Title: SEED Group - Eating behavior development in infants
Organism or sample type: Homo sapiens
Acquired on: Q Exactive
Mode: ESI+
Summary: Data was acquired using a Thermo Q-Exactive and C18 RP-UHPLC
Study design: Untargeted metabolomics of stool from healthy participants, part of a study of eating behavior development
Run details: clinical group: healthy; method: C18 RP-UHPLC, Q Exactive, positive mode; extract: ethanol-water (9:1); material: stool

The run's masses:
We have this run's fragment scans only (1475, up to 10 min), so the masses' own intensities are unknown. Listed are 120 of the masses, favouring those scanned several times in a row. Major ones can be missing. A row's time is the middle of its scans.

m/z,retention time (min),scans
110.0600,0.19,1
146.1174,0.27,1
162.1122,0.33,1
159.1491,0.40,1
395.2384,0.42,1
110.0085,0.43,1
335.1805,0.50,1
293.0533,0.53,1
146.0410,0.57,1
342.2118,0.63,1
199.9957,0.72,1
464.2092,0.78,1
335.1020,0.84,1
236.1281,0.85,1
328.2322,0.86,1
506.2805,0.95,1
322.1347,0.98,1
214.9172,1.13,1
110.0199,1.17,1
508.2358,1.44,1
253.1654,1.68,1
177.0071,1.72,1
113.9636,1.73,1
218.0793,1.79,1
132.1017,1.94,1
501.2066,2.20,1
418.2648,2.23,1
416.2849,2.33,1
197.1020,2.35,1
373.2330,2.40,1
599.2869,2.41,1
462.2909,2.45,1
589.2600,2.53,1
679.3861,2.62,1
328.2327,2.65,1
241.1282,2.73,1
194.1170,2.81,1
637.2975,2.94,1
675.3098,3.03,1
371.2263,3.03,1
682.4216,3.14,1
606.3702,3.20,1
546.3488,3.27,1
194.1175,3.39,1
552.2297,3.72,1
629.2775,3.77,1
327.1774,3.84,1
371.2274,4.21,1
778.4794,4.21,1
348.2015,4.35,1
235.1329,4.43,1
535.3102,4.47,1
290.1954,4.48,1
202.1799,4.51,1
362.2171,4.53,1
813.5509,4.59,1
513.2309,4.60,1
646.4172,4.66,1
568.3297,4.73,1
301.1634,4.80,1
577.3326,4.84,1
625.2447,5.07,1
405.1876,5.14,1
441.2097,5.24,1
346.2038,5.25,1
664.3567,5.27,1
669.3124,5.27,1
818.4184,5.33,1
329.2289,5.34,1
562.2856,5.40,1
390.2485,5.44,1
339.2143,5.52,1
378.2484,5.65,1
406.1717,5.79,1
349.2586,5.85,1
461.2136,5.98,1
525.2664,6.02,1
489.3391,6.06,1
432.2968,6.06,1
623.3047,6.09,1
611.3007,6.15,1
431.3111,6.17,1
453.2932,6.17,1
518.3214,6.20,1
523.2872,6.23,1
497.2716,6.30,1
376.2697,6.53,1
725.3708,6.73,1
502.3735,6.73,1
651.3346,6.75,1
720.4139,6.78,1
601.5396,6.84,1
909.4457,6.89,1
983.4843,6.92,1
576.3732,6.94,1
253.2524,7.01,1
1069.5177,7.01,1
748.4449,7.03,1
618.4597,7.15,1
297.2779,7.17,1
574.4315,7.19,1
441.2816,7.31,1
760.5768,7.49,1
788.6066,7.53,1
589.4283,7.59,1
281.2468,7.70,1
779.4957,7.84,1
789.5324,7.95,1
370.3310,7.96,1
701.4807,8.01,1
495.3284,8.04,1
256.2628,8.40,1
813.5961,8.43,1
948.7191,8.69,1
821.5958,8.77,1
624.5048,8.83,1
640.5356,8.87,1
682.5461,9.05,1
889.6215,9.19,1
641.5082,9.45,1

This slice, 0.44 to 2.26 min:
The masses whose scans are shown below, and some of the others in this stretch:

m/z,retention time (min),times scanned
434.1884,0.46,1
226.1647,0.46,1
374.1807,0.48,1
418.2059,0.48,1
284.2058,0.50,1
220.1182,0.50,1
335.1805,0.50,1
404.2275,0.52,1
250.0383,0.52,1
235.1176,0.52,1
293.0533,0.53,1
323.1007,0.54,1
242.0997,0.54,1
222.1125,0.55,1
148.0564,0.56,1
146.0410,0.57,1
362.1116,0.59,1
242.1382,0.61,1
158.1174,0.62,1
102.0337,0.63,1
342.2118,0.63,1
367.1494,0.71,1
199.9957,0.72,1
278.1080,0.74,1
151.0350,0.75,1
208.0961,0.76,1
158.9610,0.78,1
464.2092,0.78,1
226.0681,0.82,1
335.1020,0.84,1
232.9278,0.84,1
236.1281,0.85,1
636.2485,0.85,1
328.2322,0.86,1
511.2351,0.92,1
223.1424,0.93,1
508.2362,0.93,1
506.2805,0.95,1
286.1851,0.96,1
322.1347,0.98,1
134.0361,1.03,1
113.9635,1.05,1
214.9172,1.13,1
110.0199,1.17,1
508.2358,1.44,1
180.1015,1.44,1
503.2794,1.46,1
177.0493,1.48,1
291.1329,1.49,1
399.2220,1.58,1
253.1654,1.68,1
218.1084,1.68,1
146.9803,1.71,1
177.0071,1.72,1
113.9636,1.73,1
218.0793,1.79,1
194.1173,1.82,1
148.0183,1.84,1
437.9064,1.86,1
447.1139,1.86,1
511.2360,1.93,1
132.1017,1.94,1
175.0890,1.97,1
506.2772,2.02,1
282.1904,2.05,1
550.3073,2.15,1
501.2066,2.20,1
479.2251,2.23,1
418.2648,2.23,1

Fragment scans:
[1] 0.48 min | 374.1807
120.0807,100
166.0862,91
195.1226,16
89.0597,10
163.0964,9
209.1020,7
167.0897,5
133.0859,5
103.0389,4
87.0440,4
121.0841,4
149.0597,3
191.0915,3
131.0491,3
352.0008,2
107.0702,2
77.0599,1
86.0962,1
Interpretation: Ion formula probably C17H28NO8+. Another ion of the same compound would help confirm this. Confidence 0.58.
Peak assignments: 87.0440 C4H7O2+; 89.0597 C4H9O2+; 103.0389 C4H7O3+; 120.0807 C8H10N+; 163.0964 C7H15O4+; 166.0862 C9H12NO2+; 195.1226 C8H19O5+; 209.1020 C8H17O6+

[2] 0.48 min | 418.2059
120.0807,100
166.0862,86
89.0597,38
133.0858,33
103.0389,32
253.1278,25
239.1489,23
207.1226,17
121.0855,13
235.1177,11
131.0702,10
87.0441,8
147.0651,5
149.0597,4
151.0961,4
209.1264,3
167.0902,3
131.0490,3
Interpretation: Tentative formulas, best first: C19H32NO9+, score 0.81. The first would be C19H28O9 as [M+NH4]+. Under C19H32NO9+: assigned ions: 253.1278 C10H21O7+, 239.1489 C10H23O6+, 235.1177 C10H19O6+, 207.1226 C9H19O5+, 166.0862 C9H12NO2+, 147.0651 C6H11O4+, 131.0702 C6H11O3+, 103.0389 C4H7O3+, 89.0597 C4H9O2+, 87.0441 C4H7O2+.

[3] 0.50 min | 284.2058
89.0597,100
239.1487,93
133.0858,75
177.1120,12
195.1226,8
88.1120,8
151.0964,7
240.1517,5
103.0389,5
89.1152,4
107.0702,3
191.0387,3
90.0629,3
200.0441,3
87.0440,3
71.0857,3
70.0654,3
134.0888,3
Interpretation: Tentatively 3,6,9,12,15-Pentaoxaheptadecan-1-ol, CCOCCOCCOCCOCCOCCO (C12H26O6, [M+NH4]+). Confidence 0.54.
Ranked candidates for C12H26O6 [M+NH4]+: 3,6,9,12,15-Pentaoxaheptadecan-1-ol, CCOCCOCCOCCOCCOCCO 54%; none of these 46%
Peak assignments: 89.0597 C4H9O2+; 103.0389 C4H7O3+; 151.0964 C6H15O4+; 195.1226 C8H19O5+ loss of C4H11NO; 239.1487 C10H23O6+ loss of C2H7N

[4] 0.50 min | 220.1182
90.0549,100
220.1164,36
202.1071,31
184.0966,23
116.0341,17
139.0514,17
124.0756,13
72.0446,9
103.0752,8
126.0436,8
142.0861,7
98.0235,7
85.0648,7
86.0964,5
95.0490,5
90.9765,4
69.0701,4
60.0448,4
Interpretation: Neutral formula C9H17NO5 ([M+H]+); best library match pantothenic acid, SMILES CC(C)(CO)C(O)C(=O)NCCC(=O)O.
Peak assignments: 69.0701 C5H9+; 72.0446 C3H6NO+; 85.0648 C5H9O+; 86.0964 C5H12N+; 90.0549 C3H8NO2+; 95.0490 C6H7O+; 98.0235 C4H4NO2+; 103.0752 C5H11O2+; 116.0341 C4H6NO3+; 124.0756 C7H10NO+; 142.0861 C7H12NO2+ loss of C2H6O3; 184.0966 C9H14NO3+ loss of 2 H2O; 202.1071 C9H16NO4+ loss of H2O; 220.1164 precursor

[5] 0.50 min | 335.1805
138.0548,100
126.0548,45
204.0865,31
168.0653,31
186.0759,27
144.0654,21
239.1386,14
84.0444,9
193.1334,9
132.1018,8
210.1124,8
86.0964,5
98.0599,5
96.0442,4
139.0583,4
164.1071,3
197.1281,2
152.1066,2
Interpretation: Ion formula probably C14H27N2O7+. Confidence 0.77.
Peak assignments: 84.0444 C4H6NO+; 86.0964 C5H12N+; 96.0442 C5H6NO+; 98.0599 C5H8NO+; 126.0548 C6H8NO2+; 132.1018 C6H14NO2+; 138.0548 C7H8NO2+; 144.0654 C6H10NO3+; 168.0653 C8H10NO3+; 186.0759 C8H12NO4+; 193.1334 C11H17N2O+; 204.0865 C8H14NO5+; 210.1124 C11H16NO3+; 239.1386 C12H19N2O3+

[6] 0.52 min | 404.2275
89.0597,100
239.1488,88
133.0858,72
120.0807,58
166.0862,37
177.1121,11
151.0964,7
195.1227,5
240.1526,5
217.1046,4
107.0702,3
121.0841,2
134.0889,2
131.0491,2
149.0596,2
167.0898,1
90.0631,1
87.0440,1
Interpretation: Tentative formulas, best first: C19H34NO8+, score 0.84. The first would be C19H30O8 as [M+NH4]+. Under C19H34NO8+: assigned ions: 239.1488 C10H23O6+, 195.1227 C8H19O5+, 177.1121 C8H17O4+, 166.0862 C9H12NO2+, 151.0964 C6H15O4+, 89.0597 C4H9O2+.

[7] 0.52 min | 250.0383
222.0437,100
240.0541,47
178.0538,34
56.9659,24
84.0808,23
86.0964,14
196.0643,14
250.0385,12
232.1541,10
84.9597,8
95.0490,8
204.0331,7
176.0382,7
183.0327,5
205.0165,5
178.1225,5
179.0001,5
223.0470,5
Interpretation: Probably not a sample metabolite as such: calcium adduct ion, CaC10H12NO4+. Confidence 0.94.

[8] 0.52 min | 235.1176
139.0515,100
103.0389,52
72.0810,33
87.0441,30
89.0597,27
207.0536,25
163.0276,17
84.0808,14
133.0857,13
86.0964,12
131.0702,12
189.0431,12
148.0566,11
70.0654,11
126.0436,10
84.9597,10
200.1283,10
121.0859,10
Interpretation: Neutral losses: C6H10O4 to 89.0597. Fragments with one fitting formula: 131.0702 C6H11O3+, 121.0859 C5H13O3+, 103.0389 C4H7O3+, 89.0597 C4H9O2+, 87.0441 C4H7O2+, 86.0964 C5H12N+, 84.0808 C5H10N+, 72.0810 C4H10N+, 70.0654 C4H8N+.

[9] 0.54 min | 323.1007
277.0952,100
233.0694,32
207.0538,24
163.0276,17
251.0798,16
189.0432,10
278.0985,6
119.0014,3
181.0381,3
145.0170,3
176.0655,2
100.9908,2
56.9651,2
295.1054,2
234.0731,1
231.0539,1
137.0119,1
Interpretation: Reads as metal adduct ion. Confidence 0.51.

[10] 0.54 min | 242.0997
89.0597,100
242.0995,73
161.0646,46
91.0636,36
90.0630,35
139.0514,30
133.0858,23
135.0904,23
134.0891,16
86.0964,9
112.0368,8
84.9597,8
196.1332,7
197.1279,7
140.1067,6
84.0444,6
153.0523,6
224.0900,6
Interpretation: Appears at about the same time as scan 4, and together they fit one molecule, C9H17NO5, as [M+H]+ there and [M+Na]+ here. Tentatively pantothenic acid, CC(C)(CO)C(O)C(=O)NCCC(=O)O (C9H17NO5, [M+Na]+). This scan alone may not settle the call. Confidence 0.54.
Ranked candidates for C9H17NO5 [M+Na]+: pantothenic acid, CC(C)(CO)C(O)C(=O)NCCC(=O)O 54%; none of these 46%
Peak assignments: 84.0444 C4H6NO+; 86.0964 C5H12N+; 89.0597 C4H9O2+; 112.0368 C3H7NNaO2+; 140.1067 C8H14NO+; 153.0523 C6H10NaO3+ loss of C3H7NO2; 224.0900 C9H15NNaO4+ loss of H2O; 242.0995 precursor

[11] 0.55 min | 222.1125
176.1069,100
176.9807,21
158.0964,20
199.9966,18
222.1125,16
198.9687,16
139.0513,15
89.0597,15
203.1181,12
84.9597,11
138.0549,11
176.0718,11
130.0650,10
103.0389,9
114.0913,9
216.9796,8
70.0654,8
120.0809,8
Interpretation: Ion C12H16NO3+, likely [M+H]+ of C12H15NO3; structure open. Confidence 0.82.
Peak assignments: 70.0654 C4H8N+; 103.0389 C4H7O3+; 114.0913 C6H12NO+; 120.0809 C8H10N+; 130.0650 C9H8N+ loss of C3H8O3; 138.0549 C7H8NO2+ loss of C5H8O; 158.0964 C11H12N+ loss of CH2O2 + H2O; 176.1069 C11H14NO+ loss of CH2O2; 222.1125 precursor

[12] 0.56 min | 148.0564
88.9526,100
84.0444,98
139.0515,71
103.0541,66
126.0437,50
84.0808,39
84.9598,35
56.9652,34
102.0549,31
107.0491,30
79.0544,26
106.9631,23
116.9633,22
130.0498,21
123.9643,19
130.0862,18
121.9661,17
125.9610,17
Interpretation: Not annotated.

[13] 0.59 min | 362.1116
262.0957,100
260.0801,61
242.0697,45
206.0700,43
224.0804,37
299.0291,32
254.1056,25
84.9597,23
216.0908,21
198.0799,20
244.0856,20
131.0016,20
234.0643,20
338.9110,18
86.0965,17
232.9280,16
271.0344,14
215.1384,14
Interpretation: Reads as metal adduct ion. Confidence 0.56.

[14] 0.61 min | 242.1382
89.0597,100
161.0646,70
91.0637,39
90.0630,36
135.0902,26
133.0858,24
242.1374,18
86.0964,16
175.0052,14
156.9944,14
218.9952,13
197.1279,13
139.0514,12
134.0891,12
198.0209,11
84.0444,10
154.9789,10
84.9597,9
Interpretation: Ion formula probably C12H20NO4+.

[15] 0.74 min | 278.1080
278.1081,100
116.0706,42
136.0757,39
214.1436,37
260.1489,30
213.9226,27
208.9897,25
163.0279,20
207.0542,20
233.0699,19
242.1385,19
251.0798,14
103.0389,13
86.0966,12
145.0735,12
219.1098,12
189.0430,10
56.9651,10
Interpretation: Unknown.

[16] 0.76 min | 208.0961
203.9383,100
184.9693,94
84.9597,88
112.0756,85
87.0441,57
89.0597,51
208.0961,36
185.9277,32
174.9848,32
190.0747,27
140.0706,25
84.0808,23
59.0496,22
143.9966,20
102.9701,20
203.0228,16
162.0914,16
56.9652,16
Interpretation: Ion formula probably C11H14NO3+. This scan alone may not settle the call. Much of the strong signal is not assigned to this ion.

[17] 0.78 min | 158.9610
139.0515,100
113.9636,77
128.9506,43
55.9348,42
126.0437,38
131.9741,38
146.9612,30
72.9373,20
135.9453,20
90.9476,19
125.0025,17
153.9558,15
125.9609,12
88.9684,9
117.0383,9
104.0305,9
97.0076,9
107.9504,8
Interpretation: Reads as inorganic or metal-containing ion. Confidence 0.80.

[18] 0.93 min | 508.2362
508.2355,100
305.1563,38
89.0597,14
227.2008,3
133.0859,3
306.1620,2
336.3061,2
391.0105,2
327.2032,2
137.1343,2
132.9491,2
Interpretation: Ion C20H39NNaO12+, likely [M+Na]+ of C20H39NO12; structure open. Confidence 0.83.
Ranked candidates for C20H39NO12 [M+Na]+: CC(=O)NC1C(OCCOCCOCCOCCOCCOCCO)OC(CO)C(O)C1O (in silico) 23%; none of these 77%
Peak assignments: 89.0597 C4H9O2+; 227.2008 C14H27O2+; 305.1563 C12H26NaO7+; 508.2355 precursor

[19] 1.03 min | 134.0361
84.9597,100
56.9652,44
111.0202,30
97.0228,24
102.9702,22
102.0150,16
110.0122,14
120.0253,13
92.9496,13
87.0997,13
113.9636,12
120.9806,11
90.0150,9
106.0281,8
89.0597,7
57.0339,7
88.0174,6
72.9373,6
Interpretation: Probably not a sample metabolite as such: calcium adduct ion, CaC2H10N2O2+. Confidence 0.78.

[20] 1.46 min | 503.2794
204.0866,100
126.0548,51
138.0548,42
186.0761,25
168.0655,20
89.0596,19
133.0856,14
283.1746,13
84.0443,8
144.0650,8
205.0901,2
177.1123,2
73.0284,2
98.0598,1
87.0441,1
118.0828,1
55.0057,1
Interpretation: Ion C20H43N2O12+, likely [M+NH4]+ of C20H39NO12; structure open. Confidence 0.89.
Ranked candidates for C20H39NO12 [M+NH4]+: CC(=O)NC1C(OCCOCCOCCOCCOCCOCCO)OC(CO)C(O)C1O (in silico) 16%; none of these 84%
Peak assignments: 84.0443 C4H6NO+; 89.0596 C4H9O2+; 126.0548 C6H8NO2+; 138.0548 C7H8NO2+; 144.0650 C6H10NO3+; 168.0655 C8H10NO3+; 186.0761 C8H12NO4+; 204.0866 C8H14NO5+; 283.1746 C12H27O7+

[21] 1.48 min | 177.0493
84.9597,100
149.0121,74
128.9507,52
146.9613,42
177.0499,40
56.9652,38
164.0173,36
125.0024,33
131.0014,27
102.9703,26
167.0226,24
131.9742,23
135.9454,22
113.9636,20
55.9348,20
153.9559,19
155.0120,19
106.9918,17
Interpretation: Not annotated.

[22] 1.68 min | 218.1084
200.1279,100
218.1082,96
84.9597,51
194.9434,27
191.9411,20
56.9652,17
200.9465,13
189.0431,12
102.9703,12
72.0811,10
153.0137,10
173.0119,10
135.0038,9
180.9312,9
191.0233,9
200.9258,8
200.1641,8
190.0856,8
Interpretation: Unknown.

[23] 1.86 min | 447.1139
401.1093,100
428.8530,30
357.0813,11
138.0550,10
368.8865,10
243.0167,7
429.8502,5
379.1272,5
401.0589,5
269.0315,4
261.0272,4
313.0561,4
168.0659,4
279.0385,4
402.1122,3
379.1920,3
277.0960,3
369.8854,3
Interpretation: Neutral losses: CH2O2 to 401.1093. Fragments with one fitting formula: 138.0550 C7H8NO2+.

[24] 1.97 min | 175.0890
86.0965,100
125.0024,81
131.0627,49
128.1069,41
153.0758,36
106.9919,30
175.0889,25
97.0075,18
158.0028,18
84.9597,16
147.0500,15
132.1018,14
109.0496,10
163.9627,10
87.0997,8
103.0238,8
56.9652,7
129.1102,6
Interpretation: Fragments with one fitting formula: 128.1069 C7H14NO+, 86.0965 C5H12N+.

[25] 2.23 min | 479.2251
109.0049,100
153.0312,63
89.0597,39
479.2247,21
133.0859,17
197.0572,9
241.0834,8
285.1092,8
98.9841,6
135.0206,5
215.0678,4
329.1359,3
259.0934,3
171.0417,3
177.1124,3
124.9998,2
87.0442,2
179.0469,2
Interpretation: Ion C18H40O12P+, likely [M+H]+ of C18H39O12P; structure open. Confidence 0.90.
Ranked candidates for C18H39O12P [M+H]+: O=P(O)(O)CCOCCOCCOCCOCCOCCOCCOCCOCCO (in silico) 16%; tris[2-[2-(2-hydroxyethoxy)ethoxy]ethyl] phosphite, OCCOCCOCCOP(OCCOCCOCCO)OCCOCCOCCO 10%; none of these 74%
Peak assignments: 89.0597 C4H9O2+; 98.9841 H4O4P+; 109.0049 C2H6O3P+; 135.0206 C4H8O3P+; 153.0312 C4H10O4P+; 197.0572 C6H14O5P+; 241.0834 C8H18O6P+; 285.1092 C10H22O7P+; 479.2247 precursor

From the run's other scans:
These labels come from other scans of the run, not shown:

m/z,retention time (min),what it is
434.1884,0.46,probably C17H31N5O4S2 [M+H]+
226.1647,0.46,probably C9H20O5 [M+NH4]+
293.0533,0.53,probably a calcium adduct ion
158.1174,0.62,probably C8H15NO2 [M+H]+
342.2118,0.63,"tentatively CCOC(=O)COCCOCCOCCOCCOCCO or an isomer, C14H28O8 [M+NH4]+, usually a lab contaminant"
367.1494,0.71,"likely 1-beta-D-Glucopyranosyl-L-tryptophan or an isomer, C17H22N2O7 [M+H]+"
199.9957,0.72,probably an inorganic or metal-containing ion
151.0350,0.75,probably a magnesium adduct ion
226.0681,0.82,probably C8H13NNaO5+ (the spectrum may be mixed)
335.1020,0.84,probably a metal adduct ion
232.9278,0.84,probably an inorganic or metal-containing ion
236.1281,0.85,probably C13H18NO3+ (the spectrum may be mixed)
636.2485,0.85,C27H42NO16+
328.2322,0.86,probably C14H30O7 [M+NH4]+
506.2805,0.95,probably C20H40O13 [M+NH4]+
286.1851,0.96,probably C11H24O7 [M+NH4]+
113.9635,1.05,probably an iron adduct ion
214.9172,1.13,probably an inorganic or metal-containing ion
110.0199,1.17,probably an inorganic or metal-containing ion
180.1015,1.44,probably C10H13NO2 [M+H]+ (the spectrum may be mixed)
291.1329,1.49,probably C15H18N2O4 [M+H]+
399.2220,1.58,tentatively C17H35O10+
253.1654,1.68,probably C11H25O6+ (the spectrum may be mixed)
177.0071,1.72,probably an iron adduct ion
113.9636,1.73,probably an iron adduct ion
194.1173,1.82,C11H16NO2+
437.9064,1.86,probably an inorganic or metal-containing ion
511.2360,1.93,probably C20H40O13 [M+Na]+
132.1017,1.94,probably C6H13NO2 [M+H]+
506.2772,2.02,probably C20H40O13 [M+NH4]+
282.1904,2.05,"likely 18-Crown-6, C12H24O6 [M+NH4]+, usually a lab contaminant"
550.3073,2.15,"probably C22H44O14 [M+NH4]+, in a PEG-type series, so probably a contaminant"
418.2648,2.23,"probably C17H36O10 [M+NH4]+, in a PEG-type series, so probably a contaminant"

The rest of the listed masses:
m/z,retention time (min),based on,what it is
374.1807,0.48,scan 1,tentatively C17H28NO8+
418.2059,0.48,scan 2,unassigned
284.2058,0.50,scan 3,"tentatively 3,6,9,12,15-Pentaoxaheptadecan-1-ol, C12H26O6 [M+NH4]+, usually a lab contaminant"
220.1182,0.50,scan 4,"putatively pantothenic acid, C9H17NO5 [M+H]+"
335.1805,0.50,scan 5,tentatively C14H27N2O7+
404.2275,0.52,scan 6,unassigned
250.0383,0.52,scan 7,probably a calcium adduct ion
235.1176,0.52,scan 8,unassigned
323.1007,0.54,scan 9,probably a metal adduct ion
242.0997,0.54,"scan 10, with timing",probably [M+Na]+ of the molecule that gives 220.1182 (putatively pantothenic acid)
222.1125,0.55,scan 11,probably C12H15NO3 [M+H]+
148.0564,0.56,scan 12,unassigned
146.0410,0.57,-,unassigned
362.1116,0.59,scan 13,probably a metal adduct ion
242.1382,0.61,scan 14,tentatively C12H20NO4+
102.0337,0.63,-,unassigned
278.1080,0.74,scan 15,unassigned
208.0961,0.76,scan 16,tentatively C11H14NO3+ (the spectrum may be mixed)
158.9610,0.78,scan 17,probably an inorganic or metal-containing ion
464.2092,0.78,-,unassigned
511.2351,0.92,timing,probably [M+Na]+ of the molecule that gives 506.2805 (C20H40O13)
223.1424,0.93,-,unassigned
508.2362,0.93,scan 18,probably C20H39NO12 [M+Na]+
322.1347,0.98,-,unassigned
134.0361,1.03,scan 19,probably a calcium adduct ion
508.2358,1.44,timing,probably [M+Na]+ of the molecule that gives 503.2794 (C20H39NO12)
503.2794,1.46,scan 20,probably C20H39NO12 [M+NH4]+
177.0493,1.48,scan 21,unassigned
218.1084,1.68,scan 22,unassigned
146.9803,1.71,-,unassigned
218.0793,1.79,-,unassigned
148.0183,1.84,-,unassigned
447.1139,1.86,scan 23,unassigned
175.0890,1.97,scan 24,unassigned
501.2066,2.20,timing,probably [M+Na]+ of the molecule that gives 479.2251 (C18H39O12P)
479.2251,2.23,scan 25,probably C18H39O12P [M+H]+

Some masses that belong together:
- At 0.50 min, 2 masses probably come from one molecule, putatively pantothenic acid (C9H17NO5): 220.1182 [M+H]+ and 242.0997 [M+Na]+.
- At 0.95 min, 2 masses probably come from one molecule, C20H40O13: 506.2805 [M+NH4]+ and 511.2351 [M+Na]+.
- At 1.46 min, 2 masses probably come from one molecule, C20H39NO12: 503.2794 [M+NH4]+ and 508.2358 [M+Na]+.
- At 2.23 min, 2 masses probably come from one molecule, C18H39O12P: 479.2251 [M+H]+ and 501.2066 [M+Na]+.